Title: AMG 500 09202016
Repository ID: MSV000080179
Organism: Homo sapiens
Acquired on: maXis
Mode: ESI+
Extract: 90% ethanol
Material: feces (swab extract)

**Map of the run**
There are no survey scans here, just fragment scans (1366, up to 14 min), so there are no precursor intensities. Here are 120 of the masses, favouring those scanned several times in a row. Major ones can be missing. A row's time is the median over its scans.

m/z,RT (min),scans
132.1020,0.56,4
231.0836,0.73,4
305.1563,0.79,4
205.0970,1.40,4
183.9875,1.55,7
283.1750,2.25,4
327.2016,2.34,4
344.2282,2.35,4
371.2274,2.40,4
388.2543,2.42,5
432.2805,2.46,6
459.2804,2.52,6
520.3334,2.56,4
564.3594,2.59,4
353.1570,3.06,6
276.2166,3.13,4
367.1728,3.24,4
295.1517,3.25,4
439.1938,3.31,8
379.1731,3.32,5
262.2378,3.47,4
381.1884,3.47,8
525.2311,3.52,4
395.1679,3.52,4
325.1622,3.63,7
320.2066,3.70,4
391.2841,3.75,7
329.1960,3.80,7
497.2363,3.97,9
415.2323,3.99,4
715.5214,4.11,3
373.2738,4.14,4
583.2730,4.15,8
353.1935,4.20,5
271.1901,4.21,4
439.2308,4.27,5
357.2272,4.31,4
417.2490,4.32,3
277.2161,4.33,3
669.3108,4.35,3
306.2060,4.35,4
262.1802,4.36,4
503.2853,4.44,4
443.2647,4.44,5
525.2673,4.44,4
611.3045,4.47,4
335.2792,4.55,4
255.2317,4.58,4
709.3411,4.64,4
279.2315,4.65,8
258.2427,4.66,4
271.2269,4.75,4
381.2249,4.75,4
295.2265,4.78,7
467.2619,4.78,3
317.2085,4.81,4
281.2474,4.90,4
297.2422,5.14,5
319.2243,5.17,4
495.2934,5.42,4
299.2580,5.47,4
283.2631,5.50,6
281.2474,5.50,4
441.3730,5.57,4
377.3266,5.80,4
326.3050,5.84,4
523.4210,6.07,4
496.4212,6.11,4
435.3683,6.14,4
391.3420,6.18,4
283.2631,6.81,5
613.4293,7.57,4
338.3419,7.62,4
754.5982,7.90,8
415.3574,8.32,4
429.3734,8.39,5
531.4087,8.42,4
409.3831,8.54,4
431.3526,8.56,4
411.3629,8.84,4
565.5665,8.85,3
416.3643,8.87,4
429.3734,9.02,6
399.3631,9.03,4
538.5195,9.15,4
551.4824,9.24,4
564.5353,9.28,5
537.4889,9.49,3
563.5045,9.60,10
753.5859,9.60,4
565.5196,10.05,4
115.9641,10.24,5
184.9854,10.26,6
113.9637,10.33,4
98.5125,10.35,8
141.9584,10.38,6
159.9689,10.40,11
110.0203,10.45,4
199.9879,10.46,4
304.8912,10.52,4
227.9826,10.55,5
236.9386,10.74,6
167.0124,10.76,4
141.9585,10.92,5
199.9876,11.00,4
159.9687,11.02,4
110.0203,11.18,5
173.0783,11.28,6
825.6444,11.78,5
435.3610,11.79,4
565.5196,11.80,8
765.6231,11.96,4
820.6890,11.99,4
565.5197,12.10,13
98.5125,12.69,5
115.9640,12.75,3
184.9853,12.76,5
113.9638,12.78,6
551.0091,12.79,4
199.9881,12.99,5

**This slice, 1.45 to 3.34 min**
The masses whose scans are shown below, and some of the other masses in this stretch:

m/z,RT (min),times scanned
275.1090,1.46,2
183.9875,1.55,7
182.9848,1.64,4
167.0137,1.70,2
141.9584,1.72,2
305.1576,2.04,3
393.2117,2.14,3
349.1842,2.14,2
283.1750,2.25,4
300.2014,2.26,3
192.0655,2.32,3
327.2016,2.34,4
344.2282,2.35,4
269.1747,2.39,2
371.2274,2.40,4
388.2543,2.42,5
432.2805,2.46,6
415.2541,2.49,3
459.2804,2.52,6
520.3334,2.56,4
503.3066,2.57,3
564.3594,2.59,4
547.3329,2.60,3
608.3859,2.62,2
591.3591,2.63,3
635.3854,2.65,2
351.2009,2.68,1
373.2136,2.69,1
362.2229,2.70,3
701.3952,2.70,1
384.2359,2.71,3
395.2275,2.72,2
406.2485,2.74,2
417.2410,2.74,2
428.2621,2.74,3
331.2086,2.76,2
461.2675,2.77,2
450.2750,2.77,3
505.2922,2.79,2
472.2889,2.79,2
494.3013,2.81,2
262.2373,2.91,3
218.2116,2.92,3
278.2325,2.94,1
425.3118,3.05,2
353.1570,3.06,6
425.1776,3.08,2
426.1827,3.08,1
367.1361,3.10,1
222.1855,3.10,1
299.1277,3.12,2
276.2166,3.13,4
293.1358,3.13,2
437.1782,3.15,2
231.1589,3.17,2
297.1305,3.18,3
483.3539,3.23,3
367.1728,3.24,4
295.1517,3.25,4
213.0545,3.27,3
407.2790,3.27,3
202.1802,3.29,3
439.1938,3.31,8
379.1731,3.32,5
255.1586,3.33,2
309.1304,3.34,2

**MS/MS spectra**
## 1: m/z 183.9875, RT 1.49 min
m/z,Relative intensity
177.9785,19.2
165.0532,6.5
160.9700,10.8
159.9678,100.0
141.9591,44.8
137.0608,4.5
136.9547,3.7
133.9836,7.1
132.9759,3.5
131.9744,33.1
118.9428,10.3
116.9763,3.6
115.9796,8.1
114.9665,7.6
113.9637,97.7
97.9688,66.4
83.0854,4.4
Reads as inorganic or metal-containing ion. Confidence 0.80.

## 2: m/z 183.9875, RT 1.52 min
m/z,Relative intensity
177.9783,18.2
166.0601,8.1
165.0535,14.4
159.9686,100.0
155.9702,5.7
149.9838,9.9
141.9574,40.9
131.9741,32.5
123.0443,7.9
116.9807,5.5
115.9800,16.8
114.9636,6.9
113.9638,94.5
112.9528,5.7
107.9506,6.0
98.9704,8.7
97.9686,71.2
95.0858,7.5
Reads as inorganic or metal-containing ion. Confidence 0.80.

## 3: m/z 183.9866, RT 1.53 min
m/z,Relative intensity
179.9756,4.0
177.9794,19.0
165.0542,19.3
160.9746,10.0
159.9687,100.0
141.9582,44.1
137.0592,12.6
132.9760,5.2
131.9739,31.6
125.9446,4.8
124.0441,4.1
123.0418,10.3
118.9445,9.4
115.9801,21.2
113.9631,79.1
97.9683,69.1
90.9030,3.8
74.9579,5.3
Reads as inorganic or metal-containing ion. Confidence 0.80.

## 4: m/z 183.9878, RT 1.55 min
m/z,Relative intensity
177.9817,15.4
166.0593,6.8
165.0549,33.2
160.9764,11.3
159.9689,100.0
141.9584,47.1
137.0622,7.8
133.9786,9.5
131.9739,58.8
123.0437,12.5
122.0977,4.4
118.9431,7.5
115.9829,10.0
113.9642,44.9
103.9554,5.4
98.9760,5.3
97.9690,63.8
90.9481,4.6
Reads as inorganic or metal-containing ion. Confidence 0.80.

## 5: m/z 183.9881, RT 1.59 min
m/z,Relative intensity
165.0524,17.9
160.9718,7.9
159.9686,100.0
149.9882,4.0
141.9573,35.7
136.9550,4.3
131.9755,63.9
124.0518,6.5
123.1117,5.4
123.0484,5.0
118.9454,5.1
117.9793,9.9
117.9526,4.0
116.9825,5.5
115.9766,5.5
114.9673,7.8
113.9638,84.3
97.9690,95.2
Reads as inorganic or metal-containing ion. Confidence 0.80.

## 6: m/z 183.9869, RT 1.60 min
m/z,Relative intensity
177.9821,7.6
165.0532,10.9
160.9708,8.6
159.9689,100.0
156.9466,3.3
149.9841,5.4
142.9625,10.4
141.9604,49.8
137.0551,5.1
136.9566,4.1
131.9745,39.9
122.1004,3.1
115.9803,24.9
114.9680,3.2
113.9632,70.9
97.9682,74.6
Reads as inorganic or metal-containing ion. Confidence 0.80.

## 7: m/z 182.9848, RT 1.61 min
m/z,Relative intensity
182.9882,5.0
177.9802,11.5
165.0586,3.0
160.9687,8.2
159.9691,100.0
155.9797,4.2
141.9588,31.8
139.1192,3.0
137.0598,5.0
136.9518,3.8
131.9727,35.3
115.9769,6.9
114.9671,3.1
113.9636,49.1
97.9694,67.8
Reads as inorganic or metal-containing ion. Confidence 0.80.

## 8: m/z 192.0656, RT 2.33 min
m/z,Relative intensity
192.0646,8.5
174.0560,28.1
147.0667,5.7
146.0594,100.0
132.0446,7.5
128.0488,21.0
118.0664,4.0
C10H10NO3+; most likely C10H9NO3 as [M+H]+. No structure assigned. This scan alone may not settle the call. Confidence 0.82.
Assigned peaks: 128.0488: C9H6N+ loss of CH2O2 + H2O | 132.0446: C8H6NO+ loss of C2H4O2 | 146.0594: C9H8NO+ loss of CH2O2 | 192.0646: C10H10NO3+ precursor

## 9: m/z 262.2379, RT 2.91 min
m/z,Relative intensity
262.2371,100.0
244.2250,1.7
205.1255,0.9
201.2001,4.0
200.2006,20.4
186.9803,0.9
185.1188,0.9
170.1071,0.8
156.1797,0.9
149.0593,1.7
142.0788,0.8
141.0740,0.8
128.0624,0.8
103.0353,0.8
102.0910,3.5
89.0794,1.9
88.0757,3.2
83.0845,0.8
C14H32NO3+; most likely C14H31NO3 as [M+H]+. No structure assigned. This scan alone may not settle the call. Confidence 0.76.
Assigned peaks: 83.0845: C6H11+ | 88.0757: C4H10NO+ | 102.0910: C5H12NO+ | 200.2006: C12H26NO+ loss of C2H6O2 | 262.2371: C14H32NO3+ precursor

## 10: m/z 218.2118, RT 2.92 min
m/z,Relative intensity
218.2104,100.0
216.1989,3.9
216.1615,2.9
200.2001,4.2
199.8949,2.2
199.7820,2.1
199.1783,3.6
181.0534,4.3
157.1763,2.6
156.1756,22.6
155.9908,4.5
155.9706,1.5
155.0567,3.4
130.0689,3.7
Ion formula C12H28NO2+; adduct and structure open. This scan alone may not settle the call.

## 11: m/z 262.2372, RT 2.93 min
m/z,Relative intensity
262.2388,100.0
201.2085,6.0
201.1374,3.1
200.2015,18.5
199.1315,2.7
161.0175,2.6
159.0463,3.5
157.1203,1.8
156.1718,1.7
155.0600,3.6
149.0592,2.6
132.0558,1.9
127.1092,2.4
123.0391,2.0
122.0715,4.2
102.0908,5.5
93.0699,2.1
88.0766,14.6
C14H32NO3+; most likely C14H31NO3 as [M+H]+. No structure assigned. This scan alone may not settle the call. Confidence 0.76.
Assigned peaks: 88.0766: C4H10NO+ | 93.0699: C7H9+ | 102.0908: C5H12NO+ | 200.2015: C12H26NO+ loss of C2H6O2 | 262.2388: C14H32NO3+ precursor

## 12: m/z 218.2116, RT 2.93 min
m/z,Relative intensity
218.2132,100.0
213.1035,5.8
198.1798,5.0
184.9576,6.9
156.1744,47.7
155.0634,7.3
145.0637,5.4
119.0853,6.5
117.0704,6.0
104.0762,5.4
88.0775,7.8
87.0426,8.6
Small ions: 156.1744 C10H22N+. Formula candidates: C12H28NO2+, score 0.31.

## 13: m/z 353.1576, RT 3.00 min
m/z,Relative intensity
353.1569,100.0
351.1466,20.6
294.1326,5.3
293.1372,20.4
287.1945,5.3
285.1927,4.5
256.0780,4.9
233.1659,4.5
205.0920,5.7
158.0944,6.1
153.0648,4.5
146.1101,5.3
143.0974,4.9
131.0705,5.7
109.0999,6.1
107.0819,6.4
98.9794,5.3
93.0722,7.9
Tentative composition C16H26NaO7+.

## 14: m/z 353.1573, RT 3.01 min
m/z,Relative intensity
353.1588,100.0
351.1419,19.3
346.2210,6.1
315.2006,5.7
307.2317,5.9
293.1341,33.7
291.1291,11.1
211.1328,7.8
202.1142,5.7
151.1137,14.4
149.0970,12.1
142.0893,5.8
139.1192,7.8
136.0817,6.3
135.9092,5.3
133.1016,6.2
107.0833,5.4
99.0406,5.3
Tentative composition C16H26NaO7+.

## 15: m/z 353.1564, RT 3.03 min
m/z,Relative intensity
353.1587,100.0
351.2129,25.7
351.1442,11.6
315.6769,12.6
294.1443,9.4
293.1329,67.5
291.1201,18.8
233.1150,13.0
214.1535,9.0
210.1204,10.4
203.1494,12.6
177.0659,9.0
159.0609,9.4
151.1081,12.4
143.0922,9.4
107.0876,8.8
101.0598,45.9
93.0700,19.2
Tentative composition C16H26NaO7+. This scan alone may not settle the call.

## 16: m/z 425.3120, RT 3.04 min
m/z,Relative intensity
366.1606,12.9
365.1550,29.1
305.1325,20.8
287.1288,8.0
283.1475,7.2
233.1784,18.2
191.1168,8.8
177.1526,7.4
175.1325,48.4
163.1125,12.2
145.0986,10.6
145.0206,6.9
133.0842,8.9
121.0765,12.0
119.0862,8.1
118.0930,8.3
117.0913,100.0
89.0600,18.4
[M+H]+ of C21H44O8, probably PPG (7), CC(O)COC(C)COC(C)COC(C)COC(C)COC(C)COC(C)CO. Confidence 0.82.
Assigned peaks: 89.0600: C4H9O2+ (*COC(C)CO) | 117.0913: C6H13O2+ | 119.0862: C9H11+ | 163.1125: C11H15O+ | 175.1325: C9H19O3+
Candidates for C21H44O8 [M+H]+, with the chance of each: 82% PPG (7), CC(O)COC(C)COC(C)COC(C)COC(C)COC(C)COC(C)CO | 18% something else

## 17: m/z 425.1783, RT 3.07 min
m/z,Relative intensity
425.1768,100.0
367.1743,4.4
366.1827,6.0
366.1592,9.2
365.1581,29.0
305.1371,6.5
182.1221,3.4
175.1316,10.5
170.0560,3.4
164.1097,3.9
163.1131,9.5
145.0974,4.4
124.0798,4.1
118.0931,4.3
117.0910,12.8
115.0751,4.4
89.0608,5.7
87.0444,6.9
Tentative composition C19H30NaO9+. Confidence 0.59.
Assigned peaks: 87.0444: C4H7O2+ | 115.0751: C6H11O2+ | 117.0910: C6H13O2+ | 305.1371: C17H21O5+ | 367.1743: C19H27O7+ | 425.1768: C19H30NaO9+ precursor

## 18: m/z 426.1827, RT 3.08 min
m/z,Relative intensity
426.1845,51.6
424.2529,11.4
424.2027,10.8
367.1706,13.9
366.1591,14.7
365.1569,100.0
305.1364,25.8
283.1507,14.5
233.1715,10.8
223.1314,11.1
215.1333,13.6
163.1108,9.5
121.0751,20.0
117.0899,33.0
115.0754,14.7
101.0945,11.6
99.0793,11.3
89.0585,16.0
Small ions: 115.0754 C6H11O2+.

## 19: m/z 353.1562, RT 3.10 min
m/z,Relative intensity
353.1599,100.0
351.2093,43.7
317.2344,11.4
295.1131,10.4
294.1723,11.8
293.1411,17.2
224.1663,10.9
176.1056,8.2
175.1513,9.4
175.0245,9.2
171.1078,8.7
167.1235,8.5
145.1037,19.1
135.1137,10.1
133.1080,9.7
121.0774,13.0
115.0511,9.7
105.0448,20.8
Small ions: 105.0448 C6H5N2+.

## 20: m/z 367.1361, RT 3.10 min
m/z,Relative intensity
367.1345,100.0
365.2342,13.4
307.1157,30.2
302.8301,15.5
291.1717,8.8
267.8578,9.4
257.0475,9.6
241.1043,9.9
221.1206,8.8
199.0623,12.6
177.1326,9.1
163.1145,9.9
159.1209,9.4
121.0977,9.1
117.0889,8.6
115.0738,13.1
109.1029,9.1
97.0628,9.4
Tentative composition C16H24NaO8+.

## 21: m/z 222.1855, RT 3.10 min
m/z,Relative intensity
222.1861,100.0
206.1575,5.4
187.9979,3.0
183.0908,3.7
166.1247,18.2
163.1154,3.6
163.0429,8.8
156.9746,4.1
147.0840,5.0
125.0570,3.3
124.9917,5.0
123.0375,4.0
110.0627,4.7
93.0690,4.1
Tentative composition C14H24NO+. This scan alone may not settle the call.

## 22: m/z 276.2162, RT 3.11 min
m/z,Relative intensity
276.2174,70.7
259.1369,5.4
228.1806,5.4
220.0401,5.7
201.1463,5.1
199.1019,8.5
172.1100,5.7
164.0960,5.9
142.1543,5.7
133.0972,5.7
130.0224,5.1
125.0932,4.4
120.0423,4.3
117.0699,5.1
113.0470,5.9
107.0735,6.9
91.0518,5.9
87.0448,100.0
Unknown.

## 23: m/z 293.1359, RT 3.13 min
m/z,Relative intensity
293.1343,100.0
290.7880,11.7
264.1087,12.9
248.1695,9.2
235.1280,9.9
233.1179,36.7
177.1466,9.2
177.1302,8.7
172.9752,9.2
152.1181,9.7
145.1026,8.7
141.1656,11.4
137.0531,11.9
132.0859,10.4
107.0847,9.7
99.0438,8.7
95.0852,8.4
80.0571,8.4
Tentative composition C14H22NaO5+.

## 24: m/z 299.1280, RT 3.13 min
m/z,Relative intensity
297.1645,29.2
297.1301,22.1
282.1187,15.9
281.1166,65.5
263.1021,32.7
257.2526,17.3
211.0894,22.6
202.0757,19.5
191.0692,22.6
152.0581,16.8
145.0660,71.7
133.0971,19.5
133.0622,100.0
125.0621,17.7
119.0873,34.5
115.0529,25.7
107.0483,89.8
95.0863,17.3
Ion formula C18H19O4+; adduct and structure open.

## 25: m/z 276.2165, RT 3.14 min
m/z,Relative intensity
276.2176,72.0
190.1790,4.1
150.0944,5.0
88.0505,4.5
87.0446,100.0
Small ions: 87.0446 C4H7O2+. Formula candidates: C14H30NO4+, score 0.41.

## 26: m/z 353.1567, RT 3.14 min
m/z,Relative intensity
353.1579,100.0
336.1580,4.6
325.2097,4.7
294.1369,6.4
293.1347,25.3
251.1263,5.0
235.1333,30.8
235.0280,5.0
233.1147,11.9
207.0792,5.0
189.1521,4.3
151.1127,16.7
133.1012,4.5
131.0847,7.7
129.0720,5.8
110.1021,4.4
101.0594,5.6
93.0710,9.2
Tentative composition C16H26NaO7+.

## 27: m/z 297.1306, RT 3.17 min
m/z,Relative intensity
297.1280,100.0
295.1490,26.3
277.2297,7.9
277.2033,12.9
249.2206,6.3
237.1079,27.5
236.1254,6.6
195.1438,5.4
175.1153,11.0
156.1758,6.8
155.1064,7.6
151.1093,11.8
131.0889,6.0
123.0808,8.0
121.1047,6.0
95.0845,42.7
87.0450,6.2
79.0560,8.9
Small ions: 155.1064 C9H15O2+, 123.0808 C8H11O+.

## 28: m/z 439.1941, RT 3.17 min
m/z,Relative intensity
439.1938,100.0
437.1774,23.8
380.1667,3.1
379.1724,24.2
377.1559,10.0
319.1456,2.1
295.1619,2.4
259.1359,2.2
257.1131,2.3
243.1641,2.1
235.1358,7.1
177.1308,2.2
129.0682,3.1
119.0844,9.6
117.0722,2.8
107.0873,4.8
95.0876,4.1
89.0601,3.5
Tentative composition C20H32NaO9+.

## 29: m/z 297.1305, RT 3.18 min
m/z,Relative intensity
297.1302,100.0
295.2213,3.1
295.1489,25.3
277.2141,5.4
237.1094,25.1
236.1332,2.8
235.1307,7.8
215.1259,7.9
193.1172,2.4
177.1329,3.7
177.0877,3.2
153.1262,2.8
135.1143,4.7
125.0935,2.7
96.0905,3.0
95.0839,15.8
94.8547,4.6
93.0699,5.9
Tentative composition C13H22NaO6+. Confidence 0.61.
Assigned peaks: 93.0699: C7H9+ | 125.0935: C6H14NaO+ | 177.0877: C9H14NaO2+ | 215.1259: C9H20NaO4+ loss of C4H2O2 | 235.1307: C12H20NaO3+ loss of CH2O3 | 237.1094: C11H18NaO4+ loss of C2H4O2 | 297.1302: C13H22NaO6+ precursor
Candidates for C13H22O6 [M+Na]+, with the chance of each: 10% 4,7-diacetyloxyheptyl acetate, CC(=O)OCCCC(CCCOC(C)=O)OC(C)=O | 90% something else

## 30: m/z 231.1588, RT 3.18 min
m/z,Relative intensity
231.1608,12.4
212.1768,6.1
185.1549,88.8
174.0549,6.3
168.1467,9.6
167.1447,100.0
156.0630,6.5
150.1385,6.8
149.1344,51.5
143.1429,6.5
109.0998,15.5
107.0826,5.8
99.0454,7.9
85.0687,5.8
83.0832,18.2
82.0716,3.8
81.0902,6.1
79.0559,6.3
Ion formula C12H23O4+; adduct and structure open. This scan alone may not settle the call.

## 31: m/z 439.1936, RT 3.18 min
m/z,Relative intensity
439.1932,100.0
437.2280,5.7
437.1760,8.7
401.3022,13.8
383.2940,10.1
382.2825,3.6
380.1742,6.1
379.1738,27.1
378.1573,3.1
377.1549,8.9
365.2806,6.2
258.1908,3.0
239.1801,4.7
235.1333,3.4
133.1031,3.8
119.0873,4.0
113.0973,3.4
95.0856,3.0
Tentative composition C20H32NaO9+.

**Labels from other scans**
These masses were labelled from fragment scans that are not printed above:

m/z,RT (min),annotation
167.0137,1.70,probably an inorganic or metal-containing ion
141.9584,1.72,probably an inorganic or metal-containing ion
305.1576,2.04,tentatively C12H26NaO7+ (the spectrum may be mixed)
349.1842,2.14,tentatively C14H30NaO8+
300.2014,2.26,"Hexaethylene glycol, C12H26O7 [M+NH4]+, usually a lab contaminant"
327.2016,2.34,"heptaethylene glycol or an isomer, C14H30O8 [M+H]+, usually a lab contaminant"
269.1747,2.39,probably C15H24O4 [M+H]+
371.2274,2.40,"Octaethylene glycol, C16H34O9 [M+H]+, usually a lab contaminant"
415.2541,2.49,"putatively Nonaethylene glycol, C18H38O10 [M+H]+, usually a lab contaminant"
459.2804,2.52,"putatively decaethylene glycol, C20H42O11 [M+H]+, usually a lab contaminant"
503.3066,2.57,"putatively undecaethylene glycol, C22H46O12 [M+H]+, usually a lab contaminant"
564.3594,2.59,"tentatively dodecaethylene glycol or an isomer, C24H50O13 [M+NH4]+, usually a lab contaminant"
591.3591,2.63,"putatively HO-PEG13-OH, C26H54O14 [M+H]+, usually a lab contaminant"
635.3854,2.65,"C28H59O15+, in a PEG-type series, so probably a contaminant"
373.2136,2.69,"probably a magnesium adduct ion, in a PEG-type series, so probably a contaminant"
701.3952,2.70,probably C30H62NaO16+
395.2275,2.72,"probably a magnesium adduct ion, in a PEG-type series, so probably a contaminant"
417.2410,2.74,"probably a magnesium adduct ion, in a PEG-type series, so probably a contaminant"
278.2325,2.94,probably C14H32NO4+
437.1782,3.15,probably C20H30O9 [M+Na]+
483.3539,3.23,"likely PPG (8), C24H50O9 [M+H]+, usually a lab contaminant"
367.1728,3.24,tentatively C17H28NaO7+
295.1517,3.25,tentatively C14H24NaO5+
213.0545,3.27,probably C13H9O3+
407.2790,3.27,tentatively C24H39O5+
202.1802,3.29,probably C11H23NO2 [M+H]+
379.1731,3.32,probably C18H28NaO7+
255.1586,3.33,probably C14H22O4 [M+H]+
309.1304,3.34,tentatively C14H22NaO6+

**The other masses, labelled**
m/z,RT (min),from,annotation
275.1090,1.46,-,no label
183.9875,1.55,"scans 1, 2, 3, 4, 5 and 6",probably an inorganic or metal-containing ion
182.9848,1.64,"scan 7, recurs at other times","probably an inorganic or metal-containing ion (perhaps background, or a peak's tail)"
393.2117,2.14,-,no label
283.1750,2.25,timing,"probably [M+H]+ of the molecule that gives 300.2014 (Hexaethylene glycol), usually a lab contaminant"
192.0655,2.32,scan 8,probably C10H9NO3 [M+H]+
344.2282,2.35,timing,"probably [M+NH4]+ of the molecule that gives 327.2016 (heptaethylene glycol or an isomer), usually a lab contaminant"
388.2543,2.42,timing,"probably [M+NH4]+ of the molecule that gives 371.2274 (Octaethylene glycol), usually a lab contaminant"
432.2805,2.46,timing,"probably [M+NH4]+ of the molecule that gives 415.2541 (putatively Nonaethylene glycol), usually a lab contaminant"
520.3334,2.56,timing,"probably [M+NH4]+ of the molecule that gives 503.3066 (putatively undecaethylene glycol), usually a lab contaminant"
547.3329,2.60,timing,"probably [M+H]+ of the molecule that gives 564.3594 (tentatively dodecaethylene glycol or an isomer), usually a lab contaminant"
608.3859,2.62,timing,"probably [M+NH4]+ of the molecule that gives 591.3591 (putatively HO-PEG13-OH), usually a lab contaminant"
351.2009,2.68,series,"probably a PEG-type polymer or detergent, in a series with steps of C2H4O"
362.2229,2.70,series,"probably a PEG-type polymer or detergent, in a series with steps of C2H4O"
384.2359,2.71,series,"probably a PEG-type polymer or detergent, in a series with steps of C2H4O"
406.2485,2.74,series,"probably a PEG-type polymer or detergent, in a series with steps of C2H4O"
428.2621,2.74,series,"probably a PEG-type polymer or detergent, in a series with steps of C2H4O"
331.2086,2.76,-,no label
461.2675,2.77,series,"probably a PEG-type polymer or detergent, in a series with steps of C2H4O"
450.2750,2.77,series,"probably a PEG-type polymer or detergent, in a series with steps of C2H4O"
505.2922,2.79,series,"probably a PEG-type polymer or detergent, in a series with steps of C2H4O"
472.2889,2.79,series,"probably a PEG-type polymer or detergent, in a series with steps of C2H4O"
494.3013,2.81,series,"probably a PEG-type polymer or detergent, in a series with steps of C2H4O"
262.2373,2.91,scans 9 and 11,probably C14H31NO3 [M+H]+
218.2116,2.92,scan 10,probably C12H28NO2+
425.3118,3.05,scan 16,"likely PPG (7), C21H44O8 [M+H]+, usually a lab contaminant"
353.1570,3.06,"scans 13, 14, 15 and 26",tentatively C16H26NaO7+
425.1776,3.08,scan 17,tentatively C19H30NaO9+
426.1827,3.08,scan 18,no label
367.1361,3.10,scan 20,tentatively C16H24NaO8+
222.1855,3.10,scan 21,tentatively C14H24NO+
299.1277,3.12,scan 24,probably C18H19O4+
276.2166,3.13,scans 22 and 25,no label
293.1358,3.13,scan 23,tentatively C14H22NaO5+
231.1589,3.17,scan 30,probably C12H23O4+
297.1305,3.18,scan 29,tentatively C13H22NaO6+
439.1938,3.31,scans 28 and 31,tentatively C20H32NaO9+

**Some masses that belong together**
- At 2.26 min, 2 masses probably come from one molecule, Hexaethylene glycol (C12H26O7), usually a lab contaminant: 300.2014 [M+NH4]+ and 283.1750 [M+H]+.
- At 2.34 min, 2 masses probably come from one molecule, heptaethylene glycol or an isomer (C14H30O8), usually a lab contaminant: 327.2016 [M+H]+ and 344.2282 [M+NH4]+.
- At 2.40 min, 2 masses probably come from one molecule, Octaethylene glycol (C16H34O9), usually a lab contaminant: 371.2274 [M+H]+ and 388.2543 [M+NH4]+.
- At 2.49 min, 2 masses probably come from one molecule, putatively Nonaethylene glycol (C18H38O10), usually a lab contaminant: 415.2541 [M+H]+ and 432.2805 [M+NH4]+.
- At 2.57 min, 2 masses probably come from one molecule, putatively undecaethylene glycol (C22H46O12), usually a lab contaminant: 503.3066 [M+H]+ and 520.3334 [M+NH4]+.
- At 2.59 min, 2 masses probably come from one molecule, tentatively dodecaethylene glycol or an isomer (C24H50O13), usually a lab contaminant: 564.3594 [M+NH4]+ and 547.3329 [M+H]+.
- At 2.63 min, 2 masses probably come from one molecule, putatively HO-PEG13-OH (C26H54O14), usually a lab contaminant: 591.3591 [M+H]+ and 608.3859 [M+NH4]+.